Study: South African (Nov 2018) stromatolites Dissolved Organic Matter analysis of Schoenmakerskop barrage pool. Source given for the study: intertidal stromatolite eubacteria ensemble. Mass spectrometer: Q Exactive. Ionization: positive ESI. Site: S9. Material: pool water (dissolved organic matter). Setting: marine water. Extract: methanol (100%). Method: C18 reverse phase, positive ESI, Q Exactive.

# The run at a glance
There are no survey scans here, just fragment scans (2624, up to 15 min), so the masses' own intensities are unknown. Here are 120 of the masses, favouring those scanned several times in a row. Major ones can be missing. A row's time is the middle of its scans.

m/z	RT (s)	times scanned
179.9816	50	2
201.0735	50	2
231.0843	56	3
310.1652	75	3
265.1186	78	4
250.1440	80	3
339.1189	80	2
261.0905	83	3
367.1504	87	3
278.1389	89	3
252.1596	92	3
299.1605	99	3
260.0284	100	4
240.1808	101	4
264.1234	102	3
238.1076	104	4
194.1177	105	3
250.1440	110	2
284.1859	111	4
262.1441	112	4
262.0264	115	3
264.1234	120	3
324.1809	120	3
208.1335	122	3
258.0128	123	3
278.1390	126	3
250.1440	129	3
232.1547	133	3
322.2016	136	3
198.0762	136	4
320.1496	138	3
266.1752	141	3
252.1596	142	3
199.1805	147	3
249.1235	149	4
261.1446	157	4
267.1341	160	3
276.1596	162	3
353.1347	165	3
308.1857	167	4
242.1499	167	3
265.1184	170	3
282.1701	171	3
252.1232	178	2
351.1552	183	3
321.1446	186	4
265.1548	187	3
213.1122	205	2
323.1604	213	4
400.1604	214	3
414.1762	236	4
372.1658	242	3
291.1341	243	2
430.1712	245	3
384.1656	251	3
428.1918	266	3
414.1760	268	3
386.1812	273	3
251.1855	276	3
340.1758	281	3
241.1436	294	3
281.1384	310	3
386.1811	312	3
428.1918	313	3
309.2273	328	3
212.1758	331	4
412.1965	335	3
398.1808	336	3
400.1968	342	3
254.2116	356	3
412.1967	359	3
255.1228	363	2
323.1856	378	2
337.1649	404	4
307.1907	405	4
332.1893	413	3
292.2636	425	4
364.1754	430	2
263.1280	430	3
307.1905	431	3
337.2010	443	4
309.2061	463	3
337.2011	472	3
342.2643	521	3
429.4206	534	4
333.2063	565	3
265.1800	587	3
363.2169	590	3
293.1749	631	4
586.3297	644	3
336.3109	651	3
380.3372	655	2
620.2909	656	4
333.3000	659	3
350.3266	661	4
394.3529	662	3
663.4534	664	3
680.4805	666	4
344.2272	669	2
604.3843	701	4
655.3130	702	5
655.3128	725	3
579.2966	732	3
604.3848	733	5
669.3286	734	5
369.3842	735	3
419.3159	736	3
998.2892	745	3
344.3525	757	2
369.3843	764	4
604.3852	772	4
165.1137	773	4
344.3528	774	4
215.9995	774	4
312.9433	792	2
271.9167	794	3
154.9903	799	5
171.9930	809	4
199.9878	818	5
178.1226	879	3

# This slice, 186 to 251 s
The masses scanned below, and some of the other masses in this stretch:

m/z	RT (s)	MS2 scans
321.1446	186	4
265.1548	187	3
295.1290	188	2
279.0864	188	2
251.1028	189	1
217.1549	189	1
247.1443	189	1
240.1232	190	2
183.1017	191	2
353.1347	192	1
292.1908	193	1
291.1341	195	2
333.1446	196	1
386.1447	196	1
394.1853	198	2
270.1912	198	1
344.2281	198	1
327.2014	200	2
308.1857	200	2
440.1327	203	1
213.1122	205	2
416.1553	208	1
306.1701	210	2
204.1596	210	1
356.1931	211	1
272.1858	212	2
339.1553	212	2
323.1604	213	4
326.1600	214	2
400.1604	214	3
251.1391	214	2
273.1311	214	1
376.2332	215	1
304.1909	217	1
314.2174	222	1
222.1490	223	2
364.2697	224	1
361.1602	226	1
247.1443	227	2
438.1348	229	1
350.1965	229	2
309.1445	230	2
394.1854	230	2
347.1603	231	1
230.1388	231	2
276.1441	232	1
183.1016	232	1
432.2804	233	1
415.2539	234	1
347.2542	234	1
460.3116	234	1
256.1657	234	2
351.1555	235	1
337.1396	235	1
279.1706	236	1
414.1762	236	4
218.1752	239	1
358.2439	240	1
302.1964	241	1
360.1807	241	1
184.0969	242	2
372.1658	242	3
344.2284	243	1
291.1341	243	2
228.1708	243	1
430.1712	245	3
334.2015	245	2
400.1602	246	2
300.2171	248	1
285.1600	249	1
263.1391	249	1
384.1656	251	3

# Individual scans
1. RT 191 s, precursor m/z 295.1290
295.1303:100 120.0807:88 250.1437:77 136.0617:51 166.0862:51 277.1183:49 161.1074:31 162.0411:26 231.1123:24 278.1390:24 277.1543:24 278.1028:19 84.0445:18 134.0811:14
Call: [M+H]+ of C14H18N2O5; best candidate, uncertain: Glutamylphenylalanine, NC(CCC(=O)NC(Cc1ccccc1)C(=O)O)C(=O)O. Likely class: Carboxylic acids and derivatives.
Chance of each structure for C14H18N2O5 [M+H]+:
  51% Glutamylphenylalanine, NC(CCC(=O)NC(Cc1ccccc1)C(=O)O)C(=O)O
  49% not listed
Fragment ions:
  m/z 84.0445 C4H6NO+
  m/z 120.0807 C8H10N+
  m/z 134.0811 C5H12NO3+
  m/z 161.1074 C10H13N2+
  m/z 166.0862 C9H12NO2+
  m/z 231.1123 C13H15N2O2+
  m/z 277.1183 C14H17N2O4+
  m/z 278.1028 C14H16NO5+
  m/z 295.1303 precursor

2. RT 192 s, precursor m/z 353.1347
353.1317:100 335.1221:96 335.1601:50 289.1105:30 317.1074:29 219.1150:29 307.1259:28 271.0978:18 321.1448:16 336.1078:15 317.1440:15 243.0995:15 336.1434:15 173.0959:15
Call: Best ion formula, uncertain: C16H21N2O7+. The call may need more than this one scan.

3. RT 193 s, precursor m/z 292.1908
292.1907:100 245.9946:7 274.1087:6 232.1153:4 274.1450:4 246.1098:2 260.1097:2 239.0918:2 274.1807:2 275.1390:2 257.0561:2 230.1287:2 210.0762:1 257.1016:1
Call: Losses from the precursor: H2O to 274.1807.

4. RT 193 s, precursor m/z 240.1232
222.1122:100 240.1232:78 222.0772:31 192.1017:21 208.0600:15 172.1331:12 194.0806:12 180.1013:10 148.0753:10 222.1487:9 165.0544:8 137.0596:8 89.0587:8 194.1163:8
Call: C12H18NO4+; most likely C12H17NO4 as [M+H]+. No structure assigned.
Fragment ions:
  m/z 89.0587 C4H9O2+
  m/z 137.0596 C8H9O2+
  m/z 148.0753 C9H10NO+
  m/z 165.0544 C9H9O3+
  m/z 180.1013 C10H14NO2+
  m/z 192.1017 C11H14NO2+
  m/z 194.0806 C10H12NO3+
  m/z 222.1122 C12H16NO3+
  m/z 240.1232 precursor

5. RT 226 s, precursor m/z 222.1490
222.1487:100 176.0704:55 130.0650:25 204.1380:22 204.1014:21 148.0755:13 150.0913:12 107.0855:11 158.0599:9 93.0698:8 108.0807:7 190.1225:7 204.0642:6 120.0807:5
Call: Best ion formula, uncertain: C13H20NO2+.

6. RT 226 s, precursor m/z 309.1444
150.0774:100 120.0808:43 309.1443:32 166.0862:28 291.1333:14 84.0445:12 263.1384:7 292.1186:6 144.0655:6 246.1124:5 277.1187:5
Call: C15H21N2O5+; most likely C15H20N2O5 as [M+H]+. No structure assigned.

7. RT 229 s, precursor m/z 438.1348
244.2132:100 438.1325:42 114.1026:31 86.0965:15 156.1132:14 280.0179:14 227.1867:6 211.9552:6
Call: Small ions: 156.1132 C7H14N3O+, 114.1026 C5H12N3+, 86.0965 C5H12N+.

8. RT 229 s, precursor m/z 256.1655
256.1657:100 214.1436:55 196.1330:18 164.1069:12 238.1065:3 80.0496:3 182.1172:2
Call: C12H22N3O3+; most likely C12H21N3O3 as [M+H]+. No structure assigned.
Fragment ions:
  m/z 80.0496 C5H6N+
  m/z 164.1069 C10H14NO+
  m/z 182.1172 C10H16NO2+
  m/z 196.1330 C11H18NO2+
  m/z 214.1436 C11H20NO3+
  m/z 256.1657 precursor

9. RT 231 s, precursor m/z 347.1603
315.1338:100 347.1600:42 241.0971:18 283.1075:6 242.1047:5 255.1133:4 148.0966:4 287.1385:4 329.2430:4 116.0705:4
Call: Tentatively COc1cc(-c2nc3c(n2O)C(=O)CC(C)(C)C3)cc(OC)c1OC or a related isomer (C18H22N2O5, [M+H]+).
Fragment ions:
  m/z 116.0705 C5H10NO2+
  m/z 148.0966 C6H14NO3+
  m/z 241.0971 C14H13N2O2+
  m/z 255.1133 C15H15N2O2+
  m/z 283.1075 C16H15N2O3+
  m/z 287.1385 C16H19N2O3+
  m/z 315.1338 C17H19N2O4+
  m/z 347.1600 precursor

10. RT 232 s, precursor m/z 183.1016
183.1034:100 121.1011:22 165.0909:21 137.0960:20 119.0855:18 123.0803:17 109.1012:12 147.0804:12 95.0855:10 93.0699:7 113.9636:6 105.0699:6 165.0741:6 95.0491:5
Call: Losses from the precursor: H2O to 165.0909, CH2O2 to 137.0960, C2H4O2 to 123.0803, CH2O2 + H2O to 119.0855. Small ions: 137.0960 C9H13O+, 123.0803 C8H11O+, 121.1011 C9H13+, 119.0855 C9H11+, 109.1012 C8H13+, 105.0699 C8H9+, 95.0855 C7H11+, 95.0491 C6H7O+, 93.0699 C7H9+.

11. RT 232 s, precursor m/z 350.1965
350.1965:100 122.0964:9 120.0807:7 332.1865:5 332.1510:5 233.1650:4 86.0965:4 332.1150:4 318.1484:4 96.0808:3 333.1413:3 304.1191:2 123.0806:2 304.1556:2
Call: Best ion formula, uncertain: C19H28NO5+.
Fragment ions:
  m/z 86.0965 C5H12N+
  m/z 96.0808 C6H10N+
  m/z 120.0807 C8H10N+
  m/z 122.0964 C8H12N+
  m/z 123.0806 C8H11O+
  m/z 332.1865 C19H26NO4+
  m/z 350.1965 precursor

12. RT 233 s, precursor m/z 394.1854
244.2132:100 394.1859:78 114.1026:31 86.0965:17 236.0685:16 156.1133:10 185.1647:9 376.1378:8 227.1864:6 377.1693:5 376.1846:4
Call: Small ions: 156.1133 C7H14N3O+, 114.1026 C5H12N3+, 86.0965 C5H12N+. Formula candidates: C15H29ClN5O5+, score 0.11.

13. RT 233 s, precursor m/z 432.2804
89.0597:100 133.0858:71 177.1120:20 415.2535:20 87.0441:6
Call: Likely Nonaethylene glycol, OCCOCCOCCOCCOCCOCCOCCOCCOCCO (C18H38O10, [M+NH4]+). Likely class: Organooxygen compounds.
Chance of each structure for C18H38O10 [M+NH4]+:
  88% Nonaethylene glycol, OCCOCCOCCOCCOCCOCCOCCOCCOCCO
  12% not listed
Fragment ions:
  m/z 87.0441 C4H7O2+
  m/z 89.0597 C4H9O2+ (piece *CCOCCO)
  m/z 133.0858 C6H13O3+ (piece *CCOCCOCCO)
  m/z 177.1120 C8H17O4+ (piece *CCOCCOCCOCCO)
  m/z 415.2535 C18H39O10+

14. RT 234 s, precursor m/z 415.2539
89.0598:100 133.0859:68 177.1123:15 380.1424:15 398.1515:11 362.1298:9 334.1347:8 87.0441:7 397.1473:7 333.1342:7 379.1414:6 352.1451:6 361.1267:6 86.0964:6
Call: Comes out with scan 13, and the two masses fit one molecule, C18H38O10, as [M+NH4]+ there and [M+H]+ here. Likely Nonaethylene glycol, OCCOCCOCCOCCOCCOCCOCCOCCOCCO (C18H38O10, [M+H]+). This scan alone may not settle the call.
Chance of each structure for C18H38O10 [M+H]+:
  77% Nonaethylene glycol, OCCOCCOCCOCCOCCOCCOCCOCCOCCO
  23% not listed
Fragment ions:
  m/z 87.0441 C4H7O2+
  m/z 89.0598 C4H9O2+ (piece *CCOCCO)
  m/z 133.0859 C6H13O3+ (piece *CCOCCOCCO)
  m/z 177.1123 C8H17O4+ (piece *CCOCCOCCOCCO)

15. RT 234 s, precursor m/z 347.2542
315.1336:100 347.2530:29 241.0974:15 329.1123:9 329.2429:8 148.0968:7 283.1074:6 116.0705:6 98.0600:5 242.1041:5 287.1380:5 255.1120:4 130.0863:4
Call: Small ions: 148.0968 C6H14NO3+, 116.0705 C5H10NO2+, 98.0600 C5H8NO+.

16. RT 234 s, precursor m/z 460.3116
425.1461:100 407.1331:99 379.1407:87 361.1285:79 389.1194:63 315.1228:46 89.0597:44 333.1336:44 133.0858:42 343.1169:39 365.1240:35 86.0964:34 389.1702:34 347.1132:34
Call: Best ion formula, uncertain: C20H46NO10+. This scan alone may not settle the call. Some main peaks are unassigned, so the spectrum may be mixed.

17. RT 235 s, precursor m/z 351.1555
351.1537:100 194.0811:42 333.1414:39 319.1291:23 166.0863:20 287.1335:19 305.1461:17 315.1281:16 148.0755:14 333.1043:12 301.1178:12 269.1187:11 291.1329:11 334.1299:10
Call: C17H23N2O6+; most likely C17H22N2O6 as [M+H]+. No structure assigned.
Chance of each structure for C17H22N2O6 [M+H]+:
  10% COCCNC(=O)c1c(-c2ccc(OC)c(OC)c2)noc1C(C)O
  90% not listed
Fragment ions:
  m/z 148.0755 C9H10NO+
  m/z 166.0863 C9H12NO2+
  m/z 194.0811 C10H12NO3+
  m/z 291.1329 C15H19N2O4+
  m/z 301.1178 C16H17N2O4+
  m/z 319.1291 C16H19N2O5+
  m/z 351.1537 precursor

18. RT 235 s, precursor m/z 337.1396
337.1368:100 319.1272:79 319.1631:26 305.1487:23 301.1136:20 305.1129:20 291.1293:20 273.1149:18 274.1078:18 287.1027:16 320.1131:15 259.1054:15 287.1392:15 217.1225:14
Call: Losses from the precursor: NH3 to 320.1131, CH4O to 305.1129.

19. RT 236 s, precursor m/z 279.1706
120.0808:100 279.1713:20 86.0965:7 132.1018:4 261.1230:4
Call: Tentatively H-Phe-Leu-OH, CC(C)CC(NC(=O)C(N)Cc1ccccc1)C(=O)O or a related isomer (C15H22N2O3, [M+H]+). Likely class: Carboxylic acids and derivatives.
Fragment ions:
  m/z 86.0965 C5H12N+
  m/z 120.0808 C8H10N+
  m/z 132.1018 C6H14NO2+
  m/z 279.1713 precursor

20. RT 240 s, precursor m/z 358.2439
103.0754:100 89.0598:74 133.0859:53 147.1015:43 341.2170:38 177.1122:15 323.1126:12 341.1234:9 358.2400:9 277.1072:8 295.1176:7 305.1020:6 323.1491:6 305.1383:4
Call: Tentatively COCCOCCOCCOCCOCCOCCOCCO or a related isomer (C15H32O8, [M+NH4]+). Likely class: Organooxygen compounds.
Chance of each structure for C15H32O8 [M+NH4]+:
  40% COCCOCCOCCOCCOCCOCCOCCO
  60% not listed
Fragment ions:
  m/z 89.0598 C4H9O2+
  m/z 103.0754 C5H11O2+
  m/z 133.0859 C6H13O3+
  m/z 147.1015 C7H15O3+
  m/z 177.1122 C8H17O4+
  m/z 341.2170 C15H33O8+
  m/z 358.2400 precursor

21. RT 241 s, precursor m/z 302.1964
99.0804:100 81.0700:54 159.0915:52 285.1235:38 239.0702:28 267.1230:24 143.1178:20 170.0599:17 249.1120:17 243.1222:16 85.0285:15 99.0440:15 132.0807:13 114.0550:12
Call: Losses from the precursor: C3H9N to 243.1222. Small ions: 159.0915 C10H11N2+, 143.1178 C7H15N2O+, 114.0550 C5H8NO2+, 99.0804 C6H11O+, 99.0440 C5H7O2+, 85.0285 C4H5O2+, 81.0700 C6H9+. Commonly read as 159.0915 (tryptophan immonium), though other structures fit.

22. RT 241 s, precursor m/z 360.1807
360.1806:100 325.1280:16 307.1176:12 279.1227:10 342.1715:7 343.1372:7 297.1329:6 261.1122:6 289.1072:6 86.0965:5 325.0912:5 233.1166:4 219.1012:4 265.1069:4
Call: Composition C20H26NO5+; not identified further. This scan alone may not settle the call.
Fragment ions:
  m/z 86.0965 C5H12N+
  m/z 219.1012 C13H15O3+
  m/z 233.1166 C14H17O3+
  m/z 261.1122 C15H17O4+
  m/z 265.1069 C14H17O5+
  m/z 279.1227 C15H19O5+
  m/z 289.1072 C16H17O5+
  m/z 360.1806 precursor

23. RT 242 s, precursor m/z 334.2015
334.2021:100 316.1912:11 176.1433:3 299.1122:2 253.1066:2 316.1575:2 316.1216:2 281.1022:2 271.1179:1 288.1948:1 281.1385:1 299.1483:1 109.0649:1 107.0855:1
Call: C19H28NO4+; most likely C19H27NO4 as [M+H]+. No structure assigned.
Chance of each structure for C19H27NO4 [M+H]+:
  9% Drotebanol, COc1ccc2c(c1OC)C13CCN(C)C(C2)C1(O)CCC(O)C3
  4% C=C1CC(O)C2C(OC(=O)C2N2CCCCC2)C2C(C)C(=O)CC12
  87% not listed
Fragment ions:
  m/z 107.0855 C8H11+
  m/z 109.0649 C7H9O+
  m/z 176.1433 C12H18N+
  m/z 288.1948 C18H26NO2+
  m/z 316.1912 C19H26NO3+
  m/z 334.2021 precursor

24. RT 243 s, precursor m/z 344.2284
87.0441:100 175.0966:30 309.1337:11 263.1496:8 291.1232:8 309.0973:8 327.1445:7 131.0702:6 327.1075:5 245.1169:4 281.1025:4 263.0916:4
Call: [M+NH4]+ of C14H30O8; best candidate, uncertain: heptaethylene glycol, OCCOCCOCCOCCOCCOCCOCCO.
Chance of each structure for C14H30O8 [M+NH4]+:
  68% heptaethylene glycol, OCCOCCOCCOCCOCCOCCOCCO
  32% not listed
Fragment ions:
  m/z 87.0441 C4H7O2+
  m/z 131.0702 C6H11O3+
  m/z 175.0966 C8H15O4+
  m/z 263.1496 C12H23O6+

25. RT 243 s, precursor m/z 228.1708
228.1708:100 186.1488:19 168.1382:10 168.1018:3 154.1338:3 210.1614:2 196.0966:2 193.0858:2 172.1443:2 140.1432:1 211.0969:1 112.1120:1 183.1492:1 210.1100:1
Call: C11H22N3O2+; most likely C11H21N3O2 as [M+H]+. No structure assigned.
Fragment ions:
  m/z 112.1120 C7H14N+
  m/z 140.1432 C9H18N+
  m/z 154.1338 C8H16N3+
  m/z 168.1018 C9H14NO2+
  m/z 168.1382 C10H18NO+
  m/z 172.1443 C8H18N3O+
  m/z 183.1492 C10H19N2O+
  m/z 186.1488 C10H20NO2+
  m/z 228.1708 precursor

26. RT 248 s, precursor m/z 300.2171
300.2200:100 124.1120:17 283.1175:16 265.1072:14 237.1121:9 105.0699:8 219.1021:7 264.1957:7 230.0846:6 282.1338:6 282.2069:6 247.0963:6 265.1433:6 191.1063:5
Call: Losses from the precursor: H2O to 282.2069, 2 H2O to 264.1957. Small ions: 124.1120 C8H14N+.

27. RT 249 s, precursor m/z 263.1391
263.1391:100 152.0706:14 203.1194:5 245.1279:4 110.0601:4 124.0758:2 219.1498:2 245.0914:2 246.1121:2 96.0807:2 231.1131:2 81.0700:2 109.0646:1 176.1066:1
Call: Best ion formula, uncertain: C14H19N2O3+. The call may need more than this one scan.
Fragment ions:
  m/z 81.0700 C6H9+
  m/z 96.0807 C6H10N+
  m/z 109.0646 C7H9O+
  m/z 110.0601 C6H8NO+
  m/z 124.0758 C7H10NO+
  m/z 152.0706 C8H10NO2+
  m/z 176.1066 C11H14NO+
  m/z 219.1498 C13H19N2O+
  m/z 231.1131 C13H15N2O2+
  m/z 245.1279 C14H17N2O2+
  m/z 246.1121 C14H16NO3+
  m/z 263.1391 precursor

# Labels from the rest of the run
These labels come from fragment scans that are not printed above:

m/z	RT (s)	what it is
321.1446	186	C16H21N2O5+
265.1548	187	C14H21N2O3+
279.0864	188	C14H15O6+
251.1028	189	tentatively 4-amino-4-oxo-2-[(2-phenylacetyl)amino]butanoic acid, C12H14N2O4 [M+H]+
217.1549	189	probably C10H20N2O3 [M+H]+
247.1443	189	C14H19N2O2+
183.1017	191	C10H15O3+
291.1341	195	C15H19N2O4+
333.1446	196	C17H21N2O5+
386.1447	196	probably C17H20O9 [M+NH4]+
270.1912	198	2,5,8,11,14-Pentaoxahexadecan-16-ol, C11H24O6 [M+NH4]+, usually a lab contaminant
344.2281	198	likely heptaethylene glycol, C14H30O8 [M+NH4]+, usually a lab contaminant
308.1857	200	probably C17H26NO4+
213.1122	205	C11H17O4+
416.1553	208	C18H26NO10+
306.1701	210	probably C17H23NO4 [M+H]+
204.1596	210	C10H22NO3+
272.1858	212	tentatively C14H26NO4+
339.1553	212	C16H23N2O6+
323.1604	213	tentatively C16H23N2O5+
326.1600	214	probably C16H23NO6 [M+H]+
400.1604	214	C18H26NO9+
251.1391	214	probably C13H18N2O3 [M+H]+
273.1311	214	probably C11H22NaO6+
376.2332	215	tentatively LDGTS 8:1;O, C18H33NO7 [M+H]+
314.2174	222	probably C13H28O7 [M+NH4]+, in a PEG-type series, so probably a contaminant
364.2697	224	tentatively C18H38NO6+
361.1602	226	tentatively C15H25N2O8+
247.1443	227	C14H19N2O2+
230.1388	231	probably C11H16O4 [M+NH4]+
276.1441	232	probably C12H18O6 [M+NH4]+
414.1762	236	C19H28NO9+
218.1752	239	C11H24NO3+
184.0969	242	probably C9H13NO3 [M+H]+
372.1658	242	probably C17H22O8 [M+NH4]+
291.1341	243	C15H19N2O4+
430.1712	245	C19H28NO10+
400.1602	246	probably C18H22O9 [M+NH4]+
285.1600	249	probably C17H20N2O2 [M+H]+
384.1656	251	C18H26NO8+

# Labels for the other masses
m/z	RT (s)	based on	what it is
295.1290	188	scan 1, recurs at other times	tentatively Glutamylphenylalanine, C14H18N2O5 [M+H]+ (perhaps background, or a peak's tail)
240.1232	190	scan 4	probably C12H17NO4 [M+H]+
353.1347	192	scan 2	tentatively C16H21N2O7+
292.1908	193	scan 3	unknown
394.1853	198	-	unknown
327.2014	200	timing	probably [M+H]+ of the molecule that gives 344.2281 (likely heptaethylene glycol), usually a lab contaminant
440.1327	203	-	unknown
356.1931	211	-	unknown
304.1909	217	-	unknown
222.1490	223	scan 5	tentatively C13H20NO2+
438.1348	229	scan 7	unknown
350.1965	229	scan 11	tentatively C19H28NO5+
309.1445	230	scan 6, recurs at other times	probably C15H20N2O5 [M+H]+ (perhaps background, or a peak's tail)
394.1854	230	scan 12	unknown
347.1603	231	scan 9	tentatively COc1cc(-c2nc3c(n2O)C(=O)CC(C)(C)C3)cc(OC)c1OC or an isomer, C18H22N2O5 [M+H]+
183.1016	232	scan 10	unknown
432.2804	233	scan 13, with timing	probably [M+NH4]+ of the molecule that gives 415.2539 (likely Nonaethylene glycol), usually a lab contaminant
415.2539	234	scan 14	likely Nonaethylene glycol, C18H38O10 [M+H]+, usually a lab contaminant
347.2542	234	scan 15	unknown
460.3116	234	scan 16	tentatively C20H46NO10+ (the spectrum may be mixed), in a PEG-type series, so probably a contaminant
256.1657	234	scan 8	probably C12H21N3O3 [M+H]+
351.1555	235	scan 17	probably C17H22N2O6 [M+H]+
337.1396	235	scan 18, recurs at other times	unknown (perhaps background, or a peak's tail)
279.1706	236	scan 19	tentatively H-Phe-Leu-OH or an isomer, C15H22N2O3 [M+H]+
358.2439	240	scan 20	tentatively COCCOCCOCCOCCOCCOCCOCCO or an isomer, C15H32O8 [M+NH4]+, usually a lab contaminant
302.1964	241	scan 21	unknown
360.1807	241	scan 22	probably C20H26NO5+
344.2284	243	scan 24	tentatively heptaethylene glycol, C14H30O8 [M+NH4]+, usually a lab contaminant
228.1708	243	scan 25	probably C11H21N3O2 [M+H]+
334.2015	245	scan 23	probably C19H27NO4 [M+H]+
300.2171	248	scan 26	unknown
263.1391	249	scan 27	tentatively C14H19N2O3+

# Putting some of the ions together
- At 198 s, 2 masses probably come from one molecule, likely heptaethylene glycol (C14H30O8), usually a lab contaminant: 344.2281 [M+NH4]+ and 327.2014 [M+H]+.
- At 234 s, 2 masses probably come from one molecule, likely Nonaethylene glycol (C18H38O10), usually a lab contaminant: 415.2539 [M+H]+ and 432.2804 [M+NH4]+.